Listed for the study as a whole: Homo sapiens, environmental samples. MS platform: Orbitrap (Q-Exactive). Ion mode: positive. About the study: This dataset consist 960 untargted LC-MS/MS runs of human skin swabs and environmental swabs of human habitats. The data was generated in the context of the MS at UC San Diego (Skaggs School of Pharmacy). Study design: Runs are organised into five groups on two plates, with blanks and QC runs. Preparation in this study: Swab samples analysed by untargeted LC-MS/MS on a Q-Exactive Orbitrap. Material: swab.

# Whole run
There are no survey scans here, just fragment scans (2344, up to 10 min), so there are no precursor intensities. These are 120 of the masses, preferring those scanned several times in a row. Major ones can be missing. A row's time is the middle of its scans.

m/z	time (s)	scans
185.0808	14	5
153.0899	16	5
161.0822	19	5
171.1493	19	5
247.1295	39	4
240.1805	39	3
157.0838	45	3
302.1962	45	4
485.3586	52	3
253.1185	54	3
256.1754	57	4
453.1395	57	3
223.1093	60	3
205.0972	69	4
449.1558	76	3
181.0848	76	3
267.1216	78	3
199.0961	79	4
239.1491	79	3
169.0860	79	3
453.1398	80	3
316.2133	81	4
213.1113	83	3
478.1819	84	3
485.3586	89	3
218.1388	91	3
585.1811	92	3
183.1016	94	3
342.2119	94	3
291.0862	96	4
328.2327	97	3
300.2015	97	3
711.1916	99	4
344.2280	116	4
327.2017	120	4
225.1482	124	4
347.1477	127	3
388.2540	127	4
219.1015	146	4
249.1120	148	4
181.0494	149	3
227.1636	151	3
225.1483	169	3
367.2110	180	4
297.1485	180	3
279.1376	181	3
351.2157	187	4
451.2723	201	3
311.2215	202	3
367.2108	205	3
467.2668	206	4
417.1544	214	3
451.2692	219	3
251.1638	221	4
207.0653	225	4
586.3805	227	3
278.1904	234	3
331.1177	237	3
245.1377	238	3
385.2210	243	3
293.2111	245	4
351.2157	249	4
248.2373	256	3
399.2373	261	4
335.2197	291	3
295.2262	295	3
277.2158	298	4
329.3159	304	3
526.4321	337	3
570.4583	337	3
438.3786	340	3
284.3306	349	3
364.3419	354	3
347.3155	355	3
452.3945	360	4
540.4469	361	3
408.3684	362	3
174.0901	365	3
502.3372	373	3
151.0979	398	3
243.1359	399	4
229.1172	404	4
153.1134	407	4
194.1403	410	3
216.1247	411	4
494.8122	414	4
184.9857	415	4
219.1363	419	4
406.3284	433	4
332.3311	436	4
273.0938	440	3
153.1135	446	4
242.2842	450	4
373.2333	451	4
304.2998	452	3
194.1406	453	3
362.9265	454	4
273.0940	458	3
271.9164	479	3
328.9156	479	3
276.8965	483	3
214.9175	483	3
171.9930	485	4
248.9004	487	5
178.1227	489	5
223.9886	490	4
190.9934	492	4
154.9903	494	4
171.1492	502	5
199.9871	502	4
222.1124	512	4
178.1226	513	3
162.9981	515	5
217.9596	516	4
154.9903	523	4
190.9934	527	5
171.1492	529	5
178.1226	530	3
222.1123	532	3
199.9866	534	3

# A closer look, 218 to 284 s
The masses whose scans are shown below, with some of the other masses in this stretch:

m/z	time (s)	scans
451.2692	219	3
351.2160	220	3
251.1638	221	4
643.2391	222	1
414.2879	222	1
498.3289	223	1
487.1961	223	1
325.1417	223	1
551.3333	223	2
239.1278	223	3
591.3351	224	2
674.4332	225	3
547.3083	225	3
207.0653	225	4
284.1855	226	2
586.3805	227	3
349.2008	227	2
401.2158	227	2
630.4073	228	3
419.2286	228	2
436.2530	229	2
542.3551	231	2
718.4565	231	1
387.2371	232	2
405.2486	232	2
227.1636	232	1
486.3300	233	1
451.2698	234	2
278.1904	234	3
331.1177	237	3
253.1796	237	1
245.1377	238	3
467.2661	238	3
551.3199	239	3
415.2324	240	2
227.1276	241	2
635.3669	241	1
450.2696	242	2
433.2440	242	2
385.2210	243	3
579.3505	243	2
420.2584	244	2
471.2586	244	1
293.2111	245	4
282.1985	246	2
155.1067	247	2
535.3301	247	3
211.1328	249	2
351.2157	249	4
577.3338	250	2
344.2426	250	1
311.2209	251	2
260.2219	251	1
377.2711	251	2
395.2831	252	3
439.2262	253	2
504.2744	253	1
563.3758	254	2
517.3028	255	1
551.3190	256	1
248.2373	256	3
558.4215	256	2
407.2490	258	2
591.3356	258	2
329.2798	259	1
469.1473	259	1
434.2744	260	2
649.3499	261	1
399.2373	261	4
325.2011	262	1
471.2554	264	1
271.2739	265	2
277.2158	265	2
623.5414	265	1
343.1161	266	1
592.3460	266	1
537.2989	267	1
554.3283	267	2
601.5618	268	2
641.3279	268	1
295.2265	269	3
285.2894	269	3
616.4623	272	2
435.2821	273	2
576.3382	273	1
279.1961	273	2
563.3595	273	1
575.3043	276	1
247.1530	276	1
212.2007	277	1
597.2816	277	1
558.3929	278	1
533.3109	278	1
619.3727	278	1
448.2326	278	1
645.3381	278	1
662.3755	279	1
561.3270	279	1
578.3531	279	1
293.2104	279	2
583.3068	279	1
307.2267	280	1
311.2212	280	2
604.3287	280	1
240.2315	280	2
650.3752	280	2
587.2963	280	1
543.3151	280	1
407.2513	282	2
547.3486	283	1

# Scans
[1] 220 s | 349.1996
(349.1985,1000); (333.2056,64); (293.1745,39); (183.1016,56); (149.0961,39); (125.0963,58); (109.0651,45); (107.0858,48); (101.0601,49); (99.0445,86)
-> Small ions: 125.0963 C8H13O+, 109.0651 C7H9O+, 107.0858 C8H11+, 101.0601 C5H9O2+, 99.0445 C5H7O2+. Ranked ion formulas (unconfirmed): C20H29O5+ 0.15. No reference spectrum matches.

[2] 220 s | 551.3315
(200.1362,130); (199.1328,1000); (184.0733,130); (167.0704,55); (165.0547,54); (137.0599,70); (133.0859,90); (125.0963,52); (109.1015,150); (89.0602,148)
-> Small ions: 133.0859 C6H13O3+, 125.0963 C8H13O+, 109.1015 C8H13+, 89.0602 C4H9O2+. Ranked ion formulas (unconfirmed): C29H47N2O8+ 0.14. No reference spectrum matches.

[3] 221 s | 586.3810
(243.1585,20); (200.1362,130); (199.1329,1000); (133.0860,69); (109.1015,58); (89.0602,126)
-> C27H56NO12+; most likely C27H52O12 as [M+NH4]+. No structure assigned.

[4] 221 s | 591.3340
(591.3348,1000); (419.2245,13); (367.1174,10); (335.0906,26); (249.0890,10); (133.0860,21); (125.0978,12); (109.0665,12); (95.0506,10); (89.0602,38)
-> Elutes with scan 3, and the two masses fit one molecule, C27H52O12, as [M+NH4]+ there and [M+Na]+ here. So this ion is probably C27H52NaO12+.

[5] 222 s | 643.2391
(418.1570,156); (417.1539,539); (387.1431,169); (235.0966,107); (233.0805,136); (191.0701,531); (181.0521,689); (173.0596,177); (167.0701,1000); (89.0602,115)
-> C33H39O13+; most likely C33H38O13 as [M+H]+. No structure assigned. Likely class: Furanoid lignans.

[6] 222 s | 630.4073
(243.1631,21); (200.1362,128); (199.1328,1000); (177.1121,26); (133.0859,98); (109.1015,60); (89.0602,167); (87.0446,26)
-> Tentative composition C29H60NO13+.

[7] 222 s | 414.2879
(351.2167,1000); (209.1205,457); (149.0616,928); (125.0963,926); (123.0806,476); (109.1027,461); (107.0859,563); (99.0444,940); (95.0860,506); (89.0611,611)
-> Small ions: 125.0963 C8H13O+, 123.0806 C8H11O+, 107.0859 C8H11+, 99.0444 C5H7O2+, 95.0860 C7H11+. No formula scored well. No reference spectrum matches.

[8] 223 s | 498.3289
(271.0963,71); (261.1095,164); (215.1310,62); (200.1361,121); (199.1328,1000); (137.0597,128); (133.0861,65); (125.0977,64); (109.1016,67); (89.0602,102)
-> Small ions: 133.0861 C6H13O3+, 109.1016 C8H13+, 89.0602 C4H9O2+. No formula scored well. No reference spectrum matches.

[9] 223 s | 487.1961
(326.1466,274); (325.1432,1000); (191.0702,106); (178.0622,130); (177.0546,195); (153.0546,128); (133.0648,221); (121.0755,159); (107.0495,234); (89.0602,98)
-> Mass differences fit C6H10O5 to 325.1432. Tentative composition C26H31O9+. A better scan would help confirm this.

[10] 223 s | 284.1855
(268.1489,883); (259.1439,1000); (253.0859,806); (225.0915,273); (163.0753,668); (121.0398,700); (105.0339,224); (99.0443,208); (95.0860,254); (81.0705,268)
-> Tentative composition C15H26NO4+. Some main peaks are unassigned, so the spectrum may be mixed.

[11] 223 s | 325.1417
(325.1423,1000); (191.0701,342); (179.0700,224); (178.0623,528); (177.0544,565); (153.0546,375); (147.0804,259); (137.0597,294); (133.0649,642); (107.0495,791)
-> Tentative composition C20H21O4+. A better scan would help confirm this.

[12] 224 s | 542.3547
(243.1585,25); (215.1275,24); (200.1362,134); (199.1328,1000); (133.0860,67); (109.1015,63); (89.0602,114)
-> C25H52NO11+; most likely C25H48O11 as [M+NH4]+. No structure assigned.

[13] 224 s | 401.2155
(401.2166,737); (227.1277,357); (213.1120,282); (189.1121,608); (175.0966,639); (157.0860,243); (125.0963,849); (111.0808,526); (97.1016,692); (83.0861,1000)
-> Tentative composition C20H33O8+.

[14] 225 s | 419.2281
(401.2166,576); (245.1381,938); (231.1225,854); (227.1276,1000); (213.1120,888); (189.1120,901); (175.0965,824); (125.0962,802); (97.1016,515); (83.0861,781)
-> Mass differences fit H2O to 401.2166. Tentative composition C20H35O9+. Another ion of the same compound would help confirm this.

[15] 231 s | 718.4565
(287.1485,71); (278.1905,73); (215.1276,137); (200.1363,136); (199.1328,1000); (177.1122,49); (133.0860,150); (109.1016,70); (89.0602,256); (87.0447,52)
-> Tentative composition C33H68NO15+. A better scan would help confirm this.

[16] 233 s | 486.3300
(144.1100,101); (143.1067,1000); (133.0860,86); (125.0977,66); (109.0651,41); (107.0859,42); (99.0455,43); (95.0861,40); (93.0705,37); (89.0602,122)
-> Assigned ions: 143.1067 C8H15O2+, 133.0860 C6H13O3+, 109.0651 C7H9O+, 107.0859 C8H11+, 89.0602 C4H9O2+. C22H48NO10+; most likely C22H44O10 as [M+NH4]+. No structure assigned.
Possible structures for C22H44O10 [M+NH4]+ (probability):
- CCCCCC(=O)OCCOCCOCCOCCOCCOCCOCCOCCO, p=0.53
- none of these, p=0.47

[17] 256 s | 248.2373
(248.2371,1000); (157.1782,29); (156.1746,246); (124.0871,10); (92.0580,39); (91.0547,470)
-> Assigned product ions: 156.1746 C10H22N+, 91.0547 C7H7+. The ion is C17H30N+. Likely class: Benzene and substituted derivatives.

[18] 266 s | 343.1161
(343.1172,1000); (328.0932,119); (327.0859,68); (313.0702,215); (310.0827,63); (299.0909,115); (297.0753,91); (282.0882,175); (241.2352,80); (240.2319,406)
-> Mass differences fit C2H6O to 297.0753. C19H19O6+; most likely C19H18O6 as [M+H]+. No structure assigned. Likely class: Flavonoids.
Possible structures for C19H18O6 [M+H]+ (probability):
- zapotin, COc1cccc(OC)c1-c1cc(=O)c2c(OC)c(OC)ccc2o1, p=0.06
- Scutellarein tetramethyl ether, COc1ccc(-c2cc(=O)c3c(OC)c(OC)c(OC)cc3o2)cc1, p=0.05
- 7-hydroxy-5-methyl-2-(3,4,5-trimethoxyphenyl)chromen-4-one, COc1cc(-c2cc(=O)c3c(C)cc(O)cc3o2)cc(OC)c1OC, p=0.04
- 7,3',4',5'-tetramethoxyflavone, COc1ccc2c(=O)cc(-c3cc(OC)c(OC)c(OC)c3)oc2c1, p=0.03
- none of these, p=0.82

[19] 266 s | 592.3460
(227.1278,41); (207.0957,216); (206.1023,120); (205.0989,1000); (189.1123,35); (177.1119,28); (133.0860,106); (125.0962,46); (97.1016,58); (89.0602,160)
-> Fragments: 205.0989 C10H18ClO2+, 89.0602 C4H9O2+. C26H55ClNO11+; most likely C26H51ClO11 as [M+NH4]+. No structure assigned.
Possible structures for C26H51ClO11 [M+NH4]+ (probability):
- O=C(CCCCCCCCl)OCCOCCOCCOCCOCCOCCOCCOCCOCCO (in silico), p=0.21
- none of these, p=0.79

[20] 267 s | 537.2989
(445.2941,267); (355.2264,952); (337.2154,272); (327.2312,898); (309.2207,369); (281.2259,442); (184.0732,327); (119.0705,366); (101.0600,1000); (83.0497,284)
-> Ranked ion formulas (unconfirmed): C28H45N2O6S+ 0.51. Assuming C28H45N2O6S+: assigned product ions: 327.2312 C22H31O2+, 101.0600 C5H9O2+. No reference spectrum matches.

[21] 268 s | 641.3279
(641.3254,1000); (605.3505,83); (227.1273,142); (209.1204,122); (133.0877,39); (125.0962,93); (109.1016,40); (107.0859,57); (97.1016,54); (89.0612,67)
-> Mass differences fit HCl to 605.3505. Small ions: 125.0962 C8H13O+, 109.1016 C8H13+, 107.0859 C8H11+, 97.1016 C7H13+. No formula scored well. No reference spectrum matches.

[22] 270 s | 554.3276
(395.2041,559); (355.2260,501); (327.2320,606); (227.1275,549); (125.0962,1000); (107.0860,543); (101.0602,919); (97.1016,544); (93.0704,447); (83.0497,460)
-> Small ions: 125.0962 C8H13O+, 107.0860 C8H11+, 101.0602 C5H9O2+, 97.1016 C7H13+, 83.0497 C5H7O+. No formula scored well. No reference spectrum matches.

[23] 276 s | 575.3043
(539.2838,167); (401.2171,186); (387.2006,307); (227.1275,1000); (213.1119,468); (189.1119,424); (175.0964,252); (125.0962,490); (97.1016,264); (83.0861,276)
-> Mass differences fit 2 H2O to 539.2838. Fragments: 227.1275 C12H19O4+, 125.0962 C8H13O+. Tentative composition C28H47O12+.

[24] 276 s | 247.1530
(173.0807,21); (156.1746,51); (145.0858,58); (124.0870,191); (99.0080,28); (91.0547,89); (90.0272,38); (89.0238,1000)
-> Tentatively dibutyl (s)-malate, CCCCOC(=O)CC(O)C(=O)OCCCC (C12H22O5, [M+H]+).
Possible structures for C12H22O5 [M+H]+ (probability):
- dibutyl (s)-malate, CCCCOC(=O)CC(O)C(=O)OCCCC, p=0.64
- none of these, p=0.36

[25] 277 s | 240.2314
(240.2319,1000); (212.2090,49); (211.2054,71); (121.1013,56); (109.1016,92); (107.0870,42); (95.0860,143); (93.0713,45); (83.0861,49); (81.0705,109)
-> Tentative composition C15H30NO+.

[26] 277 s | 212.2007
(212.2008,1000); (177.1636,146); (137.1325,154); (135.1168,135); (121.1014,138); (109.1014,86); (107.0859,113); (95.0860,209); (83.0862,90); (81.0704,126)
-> The ion is C13H26NO+.

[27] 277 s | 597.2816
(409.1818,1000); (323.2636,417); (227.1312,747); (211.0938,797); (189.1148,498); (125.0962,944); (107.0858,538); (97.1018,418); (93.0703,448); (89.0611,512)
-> Small ions: 125.0962 C8H13O+, 107.0858 C8H11+, 97.1018 C7H13+, 93.0703 C7H9+. No formula scored well. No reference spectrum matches.

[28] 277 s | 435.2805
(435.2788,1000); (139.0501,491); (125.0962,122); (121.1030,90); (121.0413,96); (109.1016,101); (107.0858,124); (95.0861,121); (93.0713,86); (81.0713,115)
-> Small ions: 139.0501 C6H7N2O2+, 125.0962 C8H13O+, 109.1016 C8H13+, 107.0858 C8H11+, 95.0861 C7H11+. No formula scored well. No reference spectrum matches.

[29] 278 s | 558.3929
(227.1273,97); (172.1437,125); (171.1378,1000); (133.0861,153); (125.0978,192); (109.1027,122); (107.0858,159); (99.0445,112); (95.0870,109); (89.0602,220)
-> Small ions: 171.1378 C10H19O2+, 133.0861 C6H13O3+, 107.0858 C8H11+, 99.0445 C5H7O2+, 89.0602 C4H9O2+. Commonly read as 133.0861 (polyethylene glycol unit), 89.0602 (polyethylene glycol unit), though other structures fit. No formula scored well. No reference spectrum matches.

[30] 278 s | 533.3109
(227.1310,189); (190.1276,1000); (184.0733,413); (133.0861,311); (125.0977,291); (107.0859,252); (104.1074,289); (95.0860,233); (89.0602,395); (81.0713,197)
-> Small ions: 133.0861 C6H13O3+, 107.0859 C8H11+, 104.1074 C5H14NO+, 95.0860 C7H11+, 89.0602 C4H9O2+. Commonly read as 133.0861 (polyethylene glycol unit), 104.1074 (choline), 89.0602 (polyethylene glycol unit), though other structures fit. No formula scored well. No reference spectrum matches.

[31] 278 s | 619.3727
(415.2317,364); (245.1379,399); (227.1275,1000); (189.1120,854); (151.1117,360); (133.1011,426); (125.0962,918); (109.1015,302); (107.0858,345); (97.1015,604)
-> Small ions: 151.1117 C10H15O+, 133.1011 C10H13+, 125.0962 C8H13O+, 107.0858 C8H11+, 97.1015 C7H13+. No formula scored well. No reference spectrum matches.

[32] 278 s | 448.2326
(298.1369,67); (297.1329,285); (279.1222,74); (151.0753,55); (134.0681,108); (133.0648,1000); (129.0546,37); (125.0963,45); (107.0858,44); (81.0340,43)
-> C24H34NO7+; most likely C24H30O7 as [M+NH4]+. No structure assigned. Likely class: Benzene and substituted derivatives.

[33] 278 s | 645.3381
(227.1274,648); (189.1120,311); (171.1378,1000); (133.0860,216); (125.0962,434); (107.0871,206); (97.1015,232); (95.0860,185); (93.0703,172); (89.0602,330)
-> Small ions: 171.1378 C10H19O2+, 133.0860 C6H13O3+, 125.0962 C8H13O+, 97.1015 C7H13+, 89.0602 C4H9O2+. Commonly read as 133.0860 (polyethylene glycol unit), 89.0602 (polyethylene glycol unit), though other structures fit. Ranked ion formulas (unconfirmed): C34H49N2O10+ 0.10. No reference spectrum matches.

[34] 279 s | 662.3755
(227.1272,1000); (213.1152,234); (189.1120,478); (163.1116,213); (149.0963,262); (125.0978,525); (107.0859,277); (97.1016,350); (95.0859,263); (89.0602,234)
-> Tentative composition C32H56NO13+. A better scan would help confirm this.

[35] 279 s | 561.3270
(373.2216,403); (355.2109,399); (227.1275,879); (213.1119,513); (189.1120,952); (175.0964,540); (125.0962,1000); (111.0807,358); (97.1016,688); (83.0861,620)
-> Tentative composition C28H49O11+.

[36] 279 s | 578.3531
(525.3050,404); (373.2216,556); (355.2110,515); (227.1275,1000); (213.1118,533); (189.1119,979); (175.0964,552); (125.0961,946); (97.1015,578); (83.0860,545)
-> Tentative composition C28H52NO11+.

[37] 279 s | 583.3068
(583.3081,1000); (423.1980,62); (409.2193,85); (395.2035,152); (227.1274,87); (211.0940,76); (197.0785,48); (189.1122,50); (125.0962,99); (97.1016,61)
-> Tentative composition C28H48NaO11+.

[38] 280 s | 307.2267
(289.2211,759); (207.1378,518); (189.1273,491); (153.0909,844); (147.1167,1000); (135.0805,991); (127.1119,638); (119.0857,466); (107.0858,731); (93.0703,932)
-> C19H31O3+; most likely C19H30O3 as [M+H]+. No structure assigned.

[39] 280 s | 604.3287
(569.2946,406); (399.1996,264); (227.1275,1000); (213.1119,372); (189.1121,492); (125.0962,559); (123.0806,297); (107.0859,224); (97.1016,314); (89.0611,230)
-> Small ions: 125.0962 C8H13O+, 123.0806 C8H11O+, 107.0859 C8H11+, 97.1016 C7H13+. No formula scored well. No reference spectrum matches.

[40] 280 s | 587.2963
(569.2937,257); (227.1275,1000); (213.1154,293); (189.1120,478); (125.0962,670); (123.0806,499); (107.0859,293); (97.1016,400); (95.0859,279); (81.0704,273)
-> Small ions: 125.0962 C8H13O+, 123.0806 C8H11O+, 107.0859 C8H11+, 97.1016 C7H13+, 95.0859 C7H11+. Ranked ion formulas (unconfirmed): C31H43N2O9+ 0.17. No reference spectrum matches.

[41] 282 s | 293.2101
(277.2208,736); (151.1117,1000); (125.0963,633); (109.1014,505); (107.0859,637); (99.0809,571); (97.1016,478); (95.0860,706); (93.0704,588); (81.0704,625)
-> Small ions: 151.1117 C10H15O+, 125.0963 C8H13O+, 107.0859 C8H11+, 95.0860 C7H11+, 81.0704 C6H9+. No formula scored well. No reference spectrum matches.

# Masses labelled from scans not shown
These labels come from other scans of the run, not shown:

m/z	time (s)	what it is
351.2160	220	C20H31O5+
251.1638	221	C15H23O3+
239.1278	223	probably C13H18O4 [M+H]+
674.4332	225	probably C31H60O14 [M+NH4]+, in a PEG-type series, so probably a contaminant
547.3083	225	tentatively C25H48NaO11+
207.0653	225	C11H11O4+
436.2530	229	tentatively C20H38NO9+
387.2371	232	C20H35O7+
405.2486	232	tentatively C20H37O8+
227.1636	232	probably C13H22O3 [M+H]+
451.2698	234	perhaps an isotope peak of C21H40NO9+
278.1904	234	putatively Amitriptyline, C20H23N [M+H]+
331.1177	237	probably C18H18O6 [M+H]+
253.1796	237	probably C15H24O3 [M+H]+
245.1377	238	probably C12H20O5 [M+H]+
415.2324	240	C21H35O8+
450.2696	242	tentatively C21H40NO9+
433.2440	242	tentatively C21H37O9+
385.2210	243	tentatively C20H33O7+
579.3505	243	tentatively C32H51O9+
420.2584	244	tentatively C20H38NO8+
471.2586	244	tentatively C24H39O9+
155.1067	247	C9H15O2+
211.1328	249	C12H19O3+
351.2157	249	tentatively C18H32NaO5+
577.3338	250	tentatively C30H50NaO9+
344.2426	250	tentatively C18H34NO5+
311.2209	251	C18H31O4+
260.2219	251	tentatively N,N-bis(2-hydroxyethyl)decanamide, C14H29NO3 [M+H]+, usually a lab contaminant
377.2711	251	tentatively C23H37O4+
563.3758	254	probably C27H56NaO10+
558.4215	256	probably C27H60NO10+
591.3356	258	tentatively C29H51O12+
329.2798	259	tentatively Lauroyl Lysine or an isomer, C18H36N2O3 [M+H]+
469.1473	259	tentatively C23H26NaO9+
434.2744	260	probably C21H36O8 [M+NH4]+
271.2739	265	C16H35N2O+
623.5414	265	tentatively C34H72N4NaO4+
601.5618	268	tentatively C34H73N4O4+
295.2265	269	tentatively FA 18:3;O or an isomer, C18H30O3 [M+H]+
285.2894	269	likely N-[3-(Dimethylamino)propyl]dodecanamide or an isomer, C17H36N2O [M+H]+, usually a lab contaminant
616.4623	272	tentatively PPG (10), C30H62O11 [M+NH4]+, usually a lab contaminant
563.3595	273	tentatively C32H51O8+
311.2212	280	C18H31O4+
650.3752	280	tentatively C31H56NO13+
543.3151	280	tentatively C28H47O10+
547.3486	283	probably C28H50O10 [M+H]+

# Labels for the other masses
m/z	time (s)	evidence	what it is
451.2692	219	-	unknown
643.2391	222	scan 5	probably C33H38O13 [M+H]+
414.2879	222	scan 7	unknown
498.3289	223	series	probably a PEG-type polymer or detergent, one of a series with steps of C2H4O
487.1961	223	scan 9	tentatively C26H31O9+
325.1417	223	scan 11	tentatively C20H21O4+
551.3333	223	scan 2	unknown
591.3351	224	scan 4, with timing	probably [M+Na]+ of the molecule that gives 586.3805 (C27H52O12), in a PEG-type series, so probably a contaminant
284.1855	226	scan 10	tentatively C15H26NO4+ (the spectrum may be mixed)
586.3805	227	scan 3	probably C27H52O12 [M+NH4]+, in a PEG-type series, so probably a contaminant
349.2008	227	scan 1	unknown
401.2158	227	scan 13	tentatively C20H33O8+
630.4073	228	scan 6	tentatively C29H60NO13+, in a PEG-type series, so probably a contaminant
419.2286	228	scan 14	tentatively C20H35O9+
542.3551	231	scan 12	probably C25H48O11 [M+NH4]+, in a PEG-type series, so probably a contaminant
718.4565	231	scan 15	tentatively C33H68NO15+
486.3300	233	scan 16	probably C22H44O10 [M+NH4]+
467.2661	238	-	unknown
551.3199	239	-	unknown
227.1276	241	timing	probably [M+H-H2O]+ of the molecule that gives 245.1377 (C12H20O5)
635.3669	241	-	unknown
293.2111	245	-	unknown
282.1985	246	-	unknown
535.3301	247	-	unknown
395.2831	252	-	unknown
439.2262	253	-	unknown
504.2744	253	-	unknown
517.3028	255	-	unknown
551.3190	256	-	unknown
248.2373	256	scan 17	C17H30N+
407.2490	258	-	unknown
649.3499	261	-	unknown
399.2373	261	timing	probably [M+H-H2O]+ of the molecule that gives 434.2744 (C21H36O8)
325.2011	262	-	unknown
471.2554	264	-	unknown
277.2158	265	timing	probably [M+H-H2O]+ of the molecule that gives 295.2265 (tentatively FA 18:3;O or an isomer)
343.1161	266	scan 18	probably C19H18O6 [M+H]+
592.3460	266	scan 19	probably C26H51ClO11 [M+NH4]+
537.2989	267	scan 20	unknown
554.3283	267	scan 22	unknown
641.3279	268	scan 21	unknown
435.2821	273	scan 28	unknown
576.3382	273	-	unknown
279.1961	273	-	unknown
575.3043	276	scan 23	tentatively C28H47O12+
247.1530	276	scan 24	tentatively dibutyl (s)-malate, C12H22O5 [M+H]+, usually a lab contaminant
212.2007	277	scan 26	C13H26NO+
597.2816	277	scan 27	unknown
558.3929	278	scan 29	unknown
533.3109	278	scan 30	unknown
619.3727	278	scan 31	unknown
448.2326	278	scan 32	probably C24H30O7 [M+NH4]+
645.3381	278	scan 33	unknown
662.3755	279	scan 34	tentatively C32H56NO13+
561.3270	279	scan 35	tentatively C28H49O11+
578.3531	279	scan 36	tentatively C28H52NO11+
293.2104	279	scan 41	unknown
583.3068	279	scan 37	tentatively C28H48NaO11+
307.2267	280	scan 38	probably C19H30O3 [M+H]+
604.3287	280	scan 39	unknown
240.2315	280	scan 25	tentatively C15H30NO+
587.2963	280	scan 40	unknown
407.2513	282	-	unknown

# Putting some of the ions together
- At 227 s, 2 masses probably come from one molecule, C27H52O12, in a PEG-type series, so probably a contaminant: 586.3805 [M+NH4]+ and 591.3351 [M+Na]+.
- At 238 s, 2 masses probably come from one molecule, C12H20O5: 245.1377 [M+H]+ and 227.1276 [M+H-H2O]+.
- At 260 s, 2 masses probably come from one molecule, C21H36O8: 434.2744 [M+NH4]+ and 399.2373 [M+H-H2O]+.
- At 269 s, 2 masses probably come from one molecule, tentatively FA 18:3;O or an isomer (C18H30O3): 295.2265 [M+H]+ and 277.2158 [M+H-H2O]+.